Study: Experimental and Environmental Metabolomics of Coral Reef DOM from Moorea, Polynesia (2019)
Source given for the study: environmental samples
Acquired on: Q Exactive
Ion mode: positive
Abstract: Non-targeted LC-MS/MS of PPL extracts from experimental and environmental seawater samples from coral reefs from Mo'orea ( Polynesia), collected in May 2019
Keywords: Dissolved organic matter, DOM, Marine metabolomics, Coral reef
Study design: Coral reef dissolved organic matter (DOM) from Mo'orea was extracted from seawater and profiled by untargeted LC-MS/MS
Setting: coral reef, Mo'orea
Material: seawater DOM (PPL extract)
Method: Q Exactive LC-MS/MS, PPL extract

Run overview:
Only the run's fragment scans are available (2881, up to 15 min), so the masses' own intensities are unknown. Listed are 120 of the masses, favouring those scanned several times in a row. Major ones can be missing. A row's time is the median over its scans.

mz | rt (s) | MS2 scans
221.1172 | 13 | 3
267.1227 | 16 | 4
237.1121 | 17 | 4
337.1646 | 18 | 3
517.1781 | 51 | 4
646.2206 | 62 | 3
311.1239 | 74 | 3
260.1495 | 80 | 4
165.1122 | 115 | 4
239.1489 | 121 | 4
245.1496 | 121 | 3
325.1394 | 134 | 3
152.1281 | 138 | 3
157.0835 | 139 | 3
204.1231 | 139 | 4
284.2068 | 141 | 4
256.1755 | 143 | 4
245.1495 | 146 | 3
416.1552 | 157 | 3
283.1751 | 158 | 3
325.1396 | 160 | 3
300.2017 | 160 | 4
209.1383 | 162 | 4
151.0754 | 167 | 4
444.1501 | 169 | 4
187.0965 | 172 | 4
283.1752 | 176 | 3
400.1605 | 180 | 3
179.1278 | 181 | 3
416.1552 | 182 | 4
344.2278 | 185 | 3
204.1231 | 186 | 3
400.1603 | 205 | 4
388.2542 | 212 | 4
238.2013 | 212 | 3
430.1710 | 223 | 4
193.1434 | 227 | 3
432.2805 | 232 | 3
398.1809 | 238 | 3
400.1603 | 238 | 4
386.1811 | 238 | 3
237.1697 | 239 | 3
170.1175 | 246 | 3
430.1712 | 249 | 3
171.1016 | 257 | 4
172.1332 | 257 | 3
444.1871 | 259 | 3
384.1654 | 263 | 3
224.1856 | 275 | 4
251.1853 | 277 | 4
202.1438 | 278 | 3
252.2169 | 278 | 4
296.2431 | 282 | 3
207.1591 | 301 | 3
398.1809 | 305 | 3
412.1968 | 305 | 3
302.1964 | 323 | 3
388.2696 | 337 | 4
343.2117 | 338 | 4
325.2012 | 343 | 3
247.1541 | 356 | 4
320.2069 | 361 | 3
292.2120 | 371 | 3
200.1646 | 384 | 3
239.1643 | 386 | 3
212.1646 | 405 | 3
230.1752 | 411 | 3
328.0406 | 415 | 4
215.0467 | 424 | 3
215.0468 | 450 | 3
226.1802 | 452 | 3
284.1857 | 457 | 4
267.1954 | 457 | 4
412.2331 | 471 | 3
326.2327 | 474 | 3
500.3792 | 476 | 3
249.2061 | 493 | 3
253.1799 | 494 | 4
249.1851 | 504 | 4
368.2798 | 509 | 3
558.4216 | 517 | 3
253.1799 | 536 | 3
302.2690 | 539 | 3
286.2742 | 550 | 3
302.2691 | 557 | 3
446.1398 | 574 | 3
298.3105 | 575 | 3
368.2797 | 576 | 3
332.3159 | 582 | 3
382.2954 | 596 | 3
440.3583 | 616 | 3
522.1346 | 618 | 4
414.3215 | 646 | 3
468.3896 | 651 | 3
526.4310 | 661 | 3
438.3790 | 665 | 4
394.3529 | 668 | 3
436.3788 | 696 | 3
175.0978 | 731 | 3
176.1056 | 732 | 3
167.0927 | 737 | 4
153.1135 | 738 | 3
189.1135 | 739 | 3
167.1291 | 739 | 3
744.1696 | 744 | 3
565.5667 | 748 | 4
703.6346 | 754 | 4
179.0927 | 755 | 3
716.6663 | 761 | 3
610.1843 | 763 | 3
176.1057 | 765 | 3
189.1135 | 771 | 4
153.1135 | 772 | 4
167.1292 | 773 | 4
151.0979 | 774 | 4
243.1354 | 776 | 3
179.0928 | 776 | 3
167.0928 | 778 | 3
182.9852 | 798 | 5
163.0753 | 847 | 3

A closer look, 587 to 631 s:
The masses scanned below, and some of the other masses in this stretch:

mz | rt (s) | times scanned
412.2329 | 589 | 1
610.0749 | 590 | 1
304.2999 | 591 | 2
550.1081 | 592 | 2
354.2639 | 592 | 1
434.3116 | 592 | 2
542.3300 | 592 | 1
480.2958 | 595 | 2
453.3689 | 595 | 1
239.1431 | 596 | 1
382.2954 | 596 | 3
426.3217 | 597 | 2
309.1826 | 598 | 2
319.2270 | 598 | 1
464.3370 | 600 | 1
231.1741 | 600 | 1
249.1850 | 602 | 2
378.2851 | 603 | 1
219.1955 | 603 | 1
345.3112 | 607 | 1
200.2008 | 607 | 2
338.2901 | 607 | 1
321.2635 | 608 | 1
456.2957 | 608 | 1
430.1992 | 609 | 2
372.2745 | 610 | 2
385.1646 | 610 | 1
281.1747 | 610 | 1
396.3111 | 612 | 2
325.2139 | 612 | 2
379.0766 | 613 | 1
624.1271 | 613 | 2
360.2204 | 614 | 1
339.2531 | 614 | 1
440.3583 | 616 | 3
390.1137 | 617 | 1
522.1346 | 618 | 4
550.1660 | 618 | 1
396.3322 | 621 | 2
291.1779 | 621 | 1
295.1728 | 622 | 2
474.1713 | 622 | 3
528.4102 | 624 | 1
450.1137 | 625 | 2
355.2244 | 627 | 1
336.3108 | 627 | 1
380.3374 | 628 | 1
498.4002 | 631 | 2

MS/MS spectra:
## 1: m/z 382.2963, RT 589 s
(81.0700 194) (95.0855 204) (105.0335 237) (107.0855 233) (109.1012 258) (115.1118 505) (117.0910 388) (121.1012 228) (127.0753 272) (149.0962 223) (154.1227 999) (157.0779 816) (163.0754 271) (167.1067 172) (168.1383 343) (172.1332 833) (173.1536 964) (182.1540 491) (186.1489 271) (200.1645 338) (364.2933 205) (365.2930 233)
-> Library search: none. Tentative formulas, best first: C22H40NO4+, score 0.25. Low-mass fragments fit 173.1536 C10H21O2+, 172.1332 C9H18NO2+, 168.1383 C10H18NO+, 154.1227 C9H16NO+, 149.0962 C10H13O+, 127.0753 C7H11O2+, 117.0910 C6H13O2+, 115.1118 C7H15O+, 109.1012 C8H13+, 107.0855 C8H11+, 95.0855 C7H11+, 81.0700 C6H9+.

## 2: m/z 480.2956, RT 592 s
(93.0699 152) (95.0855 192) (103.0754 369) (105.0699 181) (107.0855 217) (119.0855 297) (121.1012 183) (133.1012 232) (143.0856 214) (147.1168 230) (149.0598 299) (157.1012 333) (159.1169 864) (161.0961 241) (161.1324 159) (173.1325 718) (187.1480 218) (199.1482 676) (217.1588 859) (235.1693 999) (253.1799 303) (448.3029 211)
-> Likely formula C26H38O7 ([M+NH4]+, ion C26H42NO7+).
Assigned peaks:
253.1799: C15H25O3+
235.1693: C15H23O2+
217.1588: C15H21O+
199.1482: C15H19+
187.1480: C14H19+
173.1325: C13H17+
161.1324: C12H17+
161.0961: C11H13O+
159.1169: C12H15+
157.1012: C12H13+
149.0598: C9H9O2+
147.1168: C11H15+
143.0856: C11H11+
133.1012: C10H13+
119.0855: C9H11+
107.0855: C8H11+
105.0699: C8H9+
103.0754: C5H11O2+
95.0855: C7H11+
93.0699: C7H9+

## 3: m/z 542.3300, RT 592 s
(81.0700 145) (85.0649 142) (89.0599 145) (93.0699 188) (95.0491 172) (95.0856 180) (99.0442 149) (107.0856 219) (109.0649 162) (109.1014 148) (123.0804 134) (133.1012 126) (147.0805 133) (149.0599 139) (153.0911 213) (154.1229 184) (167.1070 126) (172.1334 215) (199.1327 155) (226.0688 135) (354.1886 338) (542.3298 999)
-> Likely formula C26H49NO9 ([M+Na]+, ion C26H49NNaO9+). This ion alone may not settle the call.
Assigned peaks:
542.3298: precursor
354.1886: C16H29NNaO6+ loss of C10H20O3
226.0688: C8H13NNaO5+
199.1327: C11H19O3+
172.1334: C9H18NO2+
167.1070: C10H15O2+
154.1229: C9H16NO+
153.0911: C9H13O2+
149.0599: C9H9O2+
147.0805: C10H11O+
133.1012: C10H13+
109.1014: C8H13+
109.0649: C7H9O+
107.0856: C8H11+
99.0442: C5H7O2+
95.0856: C7H11+
95.0491: C6H7O+
93.0699: C7H9+
89.0599: C4H9O2+
85.0649: C5H9O+
81.0700: C6H9+

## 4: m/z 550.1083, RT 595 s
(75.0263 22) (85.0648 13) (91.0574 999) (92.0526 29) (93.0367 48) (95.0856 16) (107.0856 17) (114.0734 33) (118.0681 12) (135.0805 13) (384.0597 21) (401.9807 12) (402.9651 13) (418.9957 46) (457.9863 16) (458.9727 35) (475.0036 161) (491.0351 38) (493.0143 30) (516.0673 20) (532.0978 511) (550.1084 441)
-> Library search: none. Tentative formulas, best first: C17H28NO17S+, score 0.11. Precursor loses H2O to 532.0978.

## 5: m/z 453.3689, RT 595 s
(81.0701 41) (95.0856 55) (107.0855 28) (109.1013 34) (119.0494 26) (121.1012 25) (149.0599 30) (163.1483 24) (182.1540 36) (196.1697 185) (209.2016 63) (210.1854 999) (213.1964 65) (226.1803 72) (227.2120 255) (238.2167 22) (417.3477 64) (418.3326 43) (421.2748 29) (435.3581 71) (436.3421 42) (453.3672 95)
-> Tentative composition C26H49N2O4+.
Assigned peaks:
453.3672: precursor
436.3421: C26H46NO4+ loss of NH3
435.3581: C26H47N2O3+ loss of H2O
418.3326: C26H44NO3+ loss of H2O + NH3
417.3477: C26H45N2O2+ loss of 2 H2O
227.2120: C13H27N2O+
226.1803: C13H24NO2+
213.1964: C12H25N2O+
210.1854: C13H24NO+
209.2016: C13H25N2+
196.1697: C12H22NO+
95.0856: C7H11+
81.0701: C6H9+

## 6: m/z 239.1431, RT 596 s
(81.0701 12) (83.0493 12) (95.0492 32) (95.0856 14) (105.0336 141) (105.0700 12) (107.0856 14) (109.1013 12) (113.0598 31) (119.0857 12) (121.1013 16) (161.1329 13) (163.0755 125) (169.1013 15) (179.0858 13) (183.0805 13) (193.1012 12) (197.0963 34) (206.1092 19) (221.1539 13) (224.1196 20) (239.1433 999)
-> The ion is C17H19O+.
Assigned peaks:
239.1433: precursor
224.1196: C16H16O+•
206.1092: C16H14+•
197.0963: C14H13O+ loss of C3H6
193.1012: C15H13+ loss of C2H6O
183.0805: C13H11O+ loss of C4H8
179.0858: C14H11+ loss of C3H8O
169.1013: C13H13+ loss of C4H6O
119.0857: C9H11+ loss of C8H8O
109.1013: C8H13+ loss of C9H6O
107.0856: C8H11+ loss of C9H8O
105.0700: C8H9+ loss of C9H10O
105.0336: C7H5O+ loss of C10H14
95.0856: C7H11+ loss of C10H8O
95.0492: C6H7O+ loss of C11H12
83.0493: C5H7O+ loss of C12H12
81.0701: C6H9+ loss of C11H10O

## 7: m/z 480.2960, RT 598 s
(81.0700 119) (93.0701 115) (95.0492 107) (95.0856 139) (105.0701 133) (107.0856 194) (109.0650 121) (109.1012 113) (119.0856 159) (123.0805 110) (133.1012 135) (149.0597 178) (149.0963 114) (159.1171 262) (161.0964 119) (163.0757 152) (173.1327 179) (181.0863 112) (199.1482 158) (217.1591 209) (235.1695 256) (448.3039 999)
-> The ion is C26H42NO7+.
Assigned peaks:
235.1695: C15H23O2+
217.1591: C15H21O+
199.1482: C15H19+
181.0863: C10H13O3+
173.1327: C13H17+
163.0757: C10H11O2+
161.0964: C11H13O+
159.1171: C12H15+
149.0963: C10H13O+
149.0597: C9H9O2+
133.1012: C10H13+
119.0856: C9H11+
109.1012: C8H13+
109.0650: C7H9O+
107.0856: C8H11+
105.0701: C8H9+
95.0856: C7H11+
95.0492: C6H7O+
93.0701: C7H9+
81.0700: C6H9+

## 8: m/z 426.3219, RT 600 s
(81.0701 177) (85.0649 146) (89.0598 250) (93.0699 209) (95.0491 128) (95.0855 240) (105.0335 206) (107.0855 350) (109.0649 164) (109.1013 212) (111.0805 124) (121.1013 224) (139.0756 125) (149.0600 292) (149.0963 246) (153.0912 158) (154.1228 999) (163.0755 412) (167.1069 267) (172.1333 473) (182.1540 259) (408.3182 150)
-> Tentative composition C24H44NO5+. This scan alone may not settle the call.
Assigned peaks:
182.1540: C11H20NO+
172.1333: C9H18NO2+
167.1069: C10H15O2+
163.0755: C10H11O2+
154.1228: C9H16NO+
153.0912: C9H13O2+
149.0963: C10H13O+
149.0600: C9H9O2+
139.0756: C8H11O2+
111.0805: C7H11O+
109.1013: C8H13+
109.0649: C7H9O+
107.0855: C8H11+
105.0335: C7H5O+
95.0855: C7H11+
95.0491: C6H7O+
93.0699: C7H9+
85.0649: C5H9O+
81.0701: C6H9+

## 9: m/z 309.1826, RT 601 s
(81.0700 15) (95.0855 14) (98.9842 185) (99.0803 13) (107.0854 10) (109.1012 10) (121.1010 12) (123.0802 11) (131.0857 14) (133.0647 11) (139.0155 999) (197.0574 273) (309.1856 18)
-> Tentative composition C14H30O5P+.
Assigned peaks:
309.1856: precursor
197.0574: C6H14O5P+ loss of C8H16
139.0155: C3H8O4P+ loss of C11H22O
98.9842: H4O4P+

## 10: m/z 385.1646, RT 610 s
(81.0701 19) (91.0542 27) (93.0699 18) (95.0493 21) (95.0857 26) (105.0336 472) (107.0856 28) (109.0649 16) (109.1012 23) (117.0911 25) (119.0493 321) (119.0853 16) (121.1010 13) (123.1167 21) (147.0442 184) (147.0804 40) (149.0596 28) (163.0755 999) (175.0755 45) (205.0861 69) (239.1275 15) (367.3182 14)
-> The ion is C22H25O6+.
Assigned peaks:
205.0861: C12H13O3+ loss of C10H12O3
175.0755: C11H11O2+
163.0755: C10H11O2+
147.0442: C9H7O2+
119.0493: C8H7O+
105.0336: C7H5O+

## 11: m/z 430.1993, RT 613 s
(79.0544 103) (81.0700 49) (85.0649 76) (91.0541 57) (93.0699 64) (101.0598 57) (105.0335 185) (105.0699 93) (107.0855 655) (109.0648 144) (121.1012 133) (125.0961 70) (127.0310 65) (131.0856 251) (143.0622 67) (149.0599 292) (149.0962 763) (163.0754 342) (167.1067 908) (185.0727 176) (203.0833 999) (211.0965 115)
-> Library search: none. Tentative formulas, best first: C20H33NO7P+, score 0.31. Low-mass fragments fit 167.1067 C10H15O2+, 149.0962 C10H13O+, 131.0856 C10H11+, 125.0961 C8H13O+, 109.0648 C7H9O+, 107.0855 C8H11+, 105.0699 C8H9+, 101.0598 C5H9O2+, 93.0699 C7H9+, 91.0541 C7H7+, 85.0649 C5H9O+, 79.0544 C6H7+.

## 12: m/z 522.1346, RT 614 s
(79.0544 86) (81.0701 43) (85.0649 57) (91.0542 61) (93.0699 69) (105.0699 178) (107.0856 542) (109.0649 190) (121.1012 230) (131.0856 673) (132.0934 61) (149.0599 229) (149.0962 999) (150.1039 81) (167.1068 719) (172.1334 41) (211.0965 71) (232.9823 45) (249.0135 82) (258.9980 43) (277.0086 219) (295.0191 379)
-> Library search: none. Tentative formulas, best first: C18H30NNaO13P+, score 0.22. Low-mass fragments fit 167.1068 C10H15O2+, 149.0962 C10H13O+, 131.0856 C10H11+, 109.0649 C7H9O+, 107.0856 C8H11+, 105.0699 C8H9+, 93.0699 C7H9+, 91.0542 C7H7+, 85.0649 C5H9O+, 79.0544 C6H7+.

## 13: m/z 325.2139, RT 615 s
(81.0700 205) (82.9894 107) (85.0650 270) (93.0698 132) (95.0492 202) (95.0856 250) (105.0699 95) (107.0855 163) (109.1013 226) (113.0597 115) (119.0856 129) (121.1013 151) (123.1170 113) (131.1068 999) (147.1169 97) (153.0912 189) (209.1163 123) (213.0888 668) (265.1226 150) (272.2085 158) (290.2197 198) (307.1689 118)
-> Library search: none. Tentative formulas, best first: C15H34O5P+, score 0.15. Low-mass fragments fit 153.0912 C9H13O2+, 147.1169 C11H15+, 131.1068 C7H15O2+, 123.1170 C9H15+, 119.0856 C9H11+, 113.0597 C6H9O2+, 109.1013 C8H13+, 107.0855 C8H11+, 105.0699 C8H9+, 95.0856 C7H11+, 95.0492 C6H7O+, 93.0698 C7H9+, 85.0650 C5H9O+, 81.0700 C6H9+.

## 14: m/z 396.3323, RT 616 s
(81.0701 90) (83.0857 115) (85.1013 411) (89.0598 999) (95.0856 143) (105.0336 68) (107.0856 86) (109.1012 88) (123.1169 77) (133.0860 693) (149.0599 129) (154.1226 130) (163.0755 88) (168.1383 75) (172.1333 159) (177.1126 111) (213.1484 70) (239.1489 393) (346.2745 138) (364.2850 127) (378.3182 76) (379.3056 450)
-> Tentatively 2-[2-[2-[2-(2-decoxyethoxy)ethoxy]ethoxy]ethoxy]ethanol, CCCCCCCCCCOCCOCCOCCOCCOCCO or a related isomer (C20H42O6, [M+NH4]+). Likely class: Organooxygen compounds. This scan alone may not settle the call.
Assigned peaks:
379.3056: C20H43O6+ loss of NH3
239.1489: C10H23O6+ loss of C10H23N
213.1484: C12H21O3+
177.1126: C8H17O4+
172.1333: C9H18NO2+
168.1383: C10H18NO+
154.1226: C9H16NO+
133.0860: C6H13O3+
123.1169: C9H15+
109.1012: C8H13+
107.0856: C8H11+
105.0336: C7H5O+
95.0856: C7H11+
89.0598: C4H9O2+
85.1013: C6H13+
83.0857: C6H11+
81.0701: C6H9+

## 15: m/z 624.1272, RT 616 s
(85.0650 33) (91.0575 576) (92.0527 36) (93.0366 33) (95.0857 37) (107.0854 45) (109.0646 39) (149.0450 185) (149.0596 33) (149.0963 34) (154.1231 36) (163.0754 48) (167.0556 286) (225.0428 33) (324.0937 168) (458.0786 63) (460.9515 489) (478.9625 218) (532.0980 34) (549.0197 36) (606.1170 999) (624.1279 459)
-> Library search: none. No formula scored well. Precursor loses H2O to 606.1170. Low-mass fragments fit 149.0450 C5H9O5+.

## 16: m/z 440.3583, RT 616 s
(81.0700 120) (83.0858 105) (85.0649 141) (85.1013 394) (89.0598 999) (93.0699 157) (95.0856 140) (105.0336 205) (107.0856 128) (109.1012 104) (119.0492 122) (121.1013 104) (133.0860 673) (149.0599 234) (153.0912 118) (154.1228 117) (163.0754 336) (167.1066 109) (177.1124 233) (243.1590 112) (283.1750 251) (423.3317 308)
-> Likely formula C22H46O7 ([M+NH4]+, ion C22H50NO7+).
Assigned peaks:
423.3317: C22H47O7+ loss of NH3
283.1750: C12H27O7+ loss of C10H23N
177.1124: C8H17O4+
167.1066: C10H15O2+
163.0754: C10H11O2+
154.1228: C9H16NO+
153.0912: C9H13O2+
149.0599: C9H9O2+
133.0860: C6H13O3+
119.0492: C8H7O+
109.1012: C8H13+
107.0856: C8H11+
105.0336: C7H5O+
95.0856: C7H11+
93.0699: C7H9+
89.0598: C4H9O2+
85.1013: C6H13+
85.0649: C5H9O+
83.0858: C6H11+
81.0700: C6H9+
Chance of each structure for C22H46O7 [M+NH4]+:
38% CCCCCCCCCCOCCOCCOCCOCCOCCOCCO
3% CCCCCC(CCC)COCCOCCOCCOCCOCCOCCO
59% something else

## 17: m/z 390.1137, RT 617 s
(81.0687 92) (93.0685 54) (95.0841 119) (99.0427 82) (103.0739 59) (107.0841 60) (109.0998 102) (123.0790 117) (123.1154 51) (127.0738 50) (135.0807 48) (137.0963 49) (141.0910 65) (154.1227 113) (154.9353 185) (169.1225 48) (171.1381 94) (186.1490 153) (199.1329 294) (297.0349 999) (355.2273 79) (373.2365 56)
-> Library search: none. Tentative formulas, best first: C16H25NO6PS+, score 0.16. Low-mass fragments fit 171.1381 C10H19O2+, 154.1227 C9H16NO+, 141.0910 C8H13O2+.

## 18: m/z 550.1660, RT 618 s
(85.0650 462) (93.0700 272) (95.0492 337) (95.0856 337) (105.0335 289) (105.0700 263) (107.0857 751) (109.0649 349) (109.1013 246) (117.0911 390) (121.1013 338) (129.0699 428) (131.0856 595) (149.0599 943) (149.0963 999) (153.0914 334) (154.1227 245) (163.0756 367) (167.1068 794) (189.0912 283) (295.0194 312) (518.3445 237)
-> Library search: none. No formula scored well. Low-mass fragments fit 167.1068 C10H15O2+, 154.1227 C9H16NO+, 153.0914 C9H13O2+, 149.0963 C10H13O+, 131.0856 C10H11+, 129.0699 C10H9+, 117.0911 C6H13O2+, 109.1013 C8H13+, 109.0649 C7H9O+, 107.0857 C8H11+, 105.0700 C8H9+, 95.0856 C7H11+, 95.0492 C6H7O+, 93.0700 C7H9+, 85.0650 C5H9O+.

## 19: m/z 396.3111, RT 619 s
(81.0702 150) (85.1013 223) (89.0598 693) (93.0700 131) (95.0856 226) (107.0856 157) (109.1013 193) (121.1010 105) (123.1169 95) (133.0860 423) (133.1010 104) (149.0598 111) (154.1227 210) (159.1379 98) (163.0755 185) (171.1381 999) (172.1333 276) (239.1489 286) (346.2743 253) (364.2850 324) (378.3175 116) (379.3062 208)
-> Tentative composition C23H42NO4+.
Assigned peaks:
364.2850: C22H38NO3+ loss of CH4O
346.2743: C22H36NO2+
172.1333: C9H18NO2+
171.1381: C10H19O2+
163.0755: C10H11O2+
159.1379: C9H19O2+
154.1227: C9H16NO+
149.0598: C9H9O2+
133.1010: C10H13+
123.1169: C9H15+
109.1013: C8H13+
107.0856: C8H11+
95.0856: C7H11+
93.0700: C7H9+
85.1013: C6H13+
81.0702: C6H9+

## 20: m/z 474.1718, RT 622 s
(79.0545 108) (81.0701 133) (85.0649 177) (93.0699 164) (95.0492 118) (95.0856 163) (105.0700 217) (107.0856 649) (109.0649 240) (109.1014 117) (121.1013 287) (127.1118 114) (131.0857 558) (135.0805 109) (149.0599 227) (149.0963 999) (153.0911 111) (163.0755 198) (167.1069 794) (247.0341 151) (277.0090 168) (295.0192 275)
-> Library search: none. No formula scored well. Low-mass fragments fit 167.1069 C10H15O2+, 153.0911 C9H13O2+, 149.0963 C10H13O+, 135.0805 C9H11O+, 131.0857 C10H11+, 127.1118 C8H15O+, 109.1014 C8H13+, 109.0649 C7H9O+, 107.0856 C8H11+, 105.0700 C8H9+, 95.0856 C7H11+, 95.0492 C6H7O+, 93.0699 C7H9+, 85.0649 C5H9O+, 81.0701 C6H9+, 79.0545 C6H7+.

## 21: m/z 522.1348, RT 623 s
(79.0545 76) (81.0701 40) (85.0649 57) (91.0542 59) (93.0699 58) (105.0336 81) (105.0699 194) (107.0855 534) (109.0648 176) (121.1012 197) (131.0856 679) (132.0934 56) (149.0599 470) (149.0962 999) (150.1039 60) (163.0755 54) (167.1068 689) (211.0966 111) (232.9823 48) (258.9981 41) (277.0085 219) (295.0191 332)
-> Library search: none. Tentative formulas, best first: C22H24N3O12+, score 0.09. Low-mass fragments fit 167.1068 C10H15O2+, 149.0962 C10H13O+, 131.0856 C10H11+, 109.0648 C7H9O+, 107.0855 C8H11+, 105.0699 C8H9+, 93.0699 C7H9+, 91.0542 C7H7+, 85.0649 C5H9O+, 79.0545 C6H7+.

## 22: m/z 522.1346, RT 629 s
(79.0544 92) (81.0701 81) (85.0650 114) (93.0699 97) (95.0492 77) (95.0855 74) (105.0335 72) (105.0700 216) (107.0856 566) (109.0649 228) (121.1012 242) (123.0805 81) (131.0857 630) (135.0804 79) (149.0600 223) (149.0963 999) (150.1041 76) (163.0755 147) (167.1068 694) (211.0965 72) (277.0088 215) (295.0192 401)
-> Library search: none. No formula scored well. Low-mass fragments fit 167.1068 C10H15O2+, 149.0963 C10H13O+, 135.0804 C9H11O+, 131.0857 C10H11+, 109.0649 C7H9O+, 107.0856 C8H11+, 105.0700 C8H9+, 95.0855 C7H11+, 95.0492 C6H7O+, 93.0699 C7H9+, 85.0650 C5H9O+, 81.0701 C6H9+, 79.0544 C6H7+.

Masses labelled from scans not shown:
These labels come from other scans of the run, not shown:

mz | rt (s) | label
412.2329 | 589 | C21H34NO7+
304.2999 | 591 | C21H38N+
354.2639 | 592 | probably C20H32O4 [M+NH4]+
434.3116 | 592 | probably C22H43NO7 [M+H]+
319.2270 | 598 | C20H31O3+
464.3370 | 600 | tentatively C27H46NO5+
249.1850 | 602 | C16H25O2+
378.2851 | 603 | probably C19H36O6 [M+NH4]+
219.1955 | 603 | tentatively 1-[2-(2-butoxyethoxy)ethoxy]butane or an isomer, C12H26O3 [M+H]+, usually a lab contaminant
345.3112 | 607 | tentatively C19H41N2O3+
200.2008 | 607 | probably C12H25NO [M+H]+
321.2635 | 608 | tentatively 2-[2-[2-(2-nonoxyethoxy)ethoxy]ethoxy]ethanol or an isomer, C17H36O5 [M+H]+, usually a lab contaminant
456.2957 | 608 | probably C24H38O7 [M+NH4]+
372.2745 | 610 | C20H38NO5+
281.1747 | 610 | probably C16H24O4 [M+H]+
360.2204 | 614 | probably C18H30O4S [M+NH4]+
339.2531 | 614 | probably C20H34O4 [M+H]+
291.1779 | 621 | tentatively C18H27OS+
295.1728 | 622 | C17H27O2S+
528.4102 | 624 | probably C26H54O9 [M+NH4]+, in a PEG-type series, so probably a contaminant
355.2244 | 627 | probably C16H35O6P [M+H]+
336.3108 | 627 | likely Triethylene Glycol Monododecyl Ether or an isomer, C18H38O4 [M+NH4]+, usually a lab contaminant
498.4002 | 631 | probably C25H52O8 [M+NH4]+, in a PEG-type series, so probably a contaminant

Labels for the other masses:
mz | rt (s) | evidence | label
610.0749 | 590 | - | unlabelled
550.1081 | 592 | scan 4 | unlabelled
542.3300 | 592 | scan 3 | probably C26H49NO9 [M+Na]+
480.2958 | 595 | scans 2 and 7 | probably C26H38O7 [M+NH4]+
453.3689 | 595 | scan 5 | tentatively C26H49N2O4+
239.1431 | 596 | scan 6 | C17H19O+
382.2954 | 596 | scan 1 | unlabelled
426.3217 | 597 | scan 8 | tentatively C24H44NO5+
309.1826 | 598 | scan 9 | tentatively C14H30O5P+
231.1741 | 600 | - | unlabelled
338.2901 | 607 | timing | probably [M+NH4]+ of the molecule that gives 321.2635 (C17H36O5), usually a lab contaminant
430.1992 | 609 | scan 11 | unlabelled
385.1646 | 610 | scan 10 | C22H25O6+
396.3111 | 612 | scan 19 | tentatively C23H42NO4+
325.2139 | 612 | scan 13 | unlabelled
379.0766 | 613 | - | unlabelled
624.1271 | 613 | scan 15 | unlabelled
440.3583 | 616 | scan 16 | probably C22H46O7 [M+NH4]+, in a PEG-type series, so probably a contaminant
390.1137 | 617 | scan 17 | unlabelled
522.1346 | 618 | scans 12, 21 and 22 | unlabelled
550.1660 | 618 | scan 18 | unlabelled
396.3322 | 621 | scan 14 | tentatively 2-[2-[2-[2-(2-decoxyethoxy)ethoxy]ethoxy]ethoxy]ethanol or an isomer, C20H42O6 [M+NH4]+, usually a lab contaminant
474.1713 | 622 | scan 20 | unlabelled
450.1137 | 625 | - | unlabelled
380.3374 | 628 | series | probably an ethoxylated polymer, one of a series 44.026 Da apart in neutral mass

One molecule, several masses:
- At 608 s, 2 masses probably come from one molecule, tentatively 2-[2-[2-(2-nonoxyethoxy)ethoxy]ethoxy]ethanol or an isomer (C17H36O5), usually a lab contaminant: 321.2635 [M+H]+ and 338.2901 [M+NH4]+.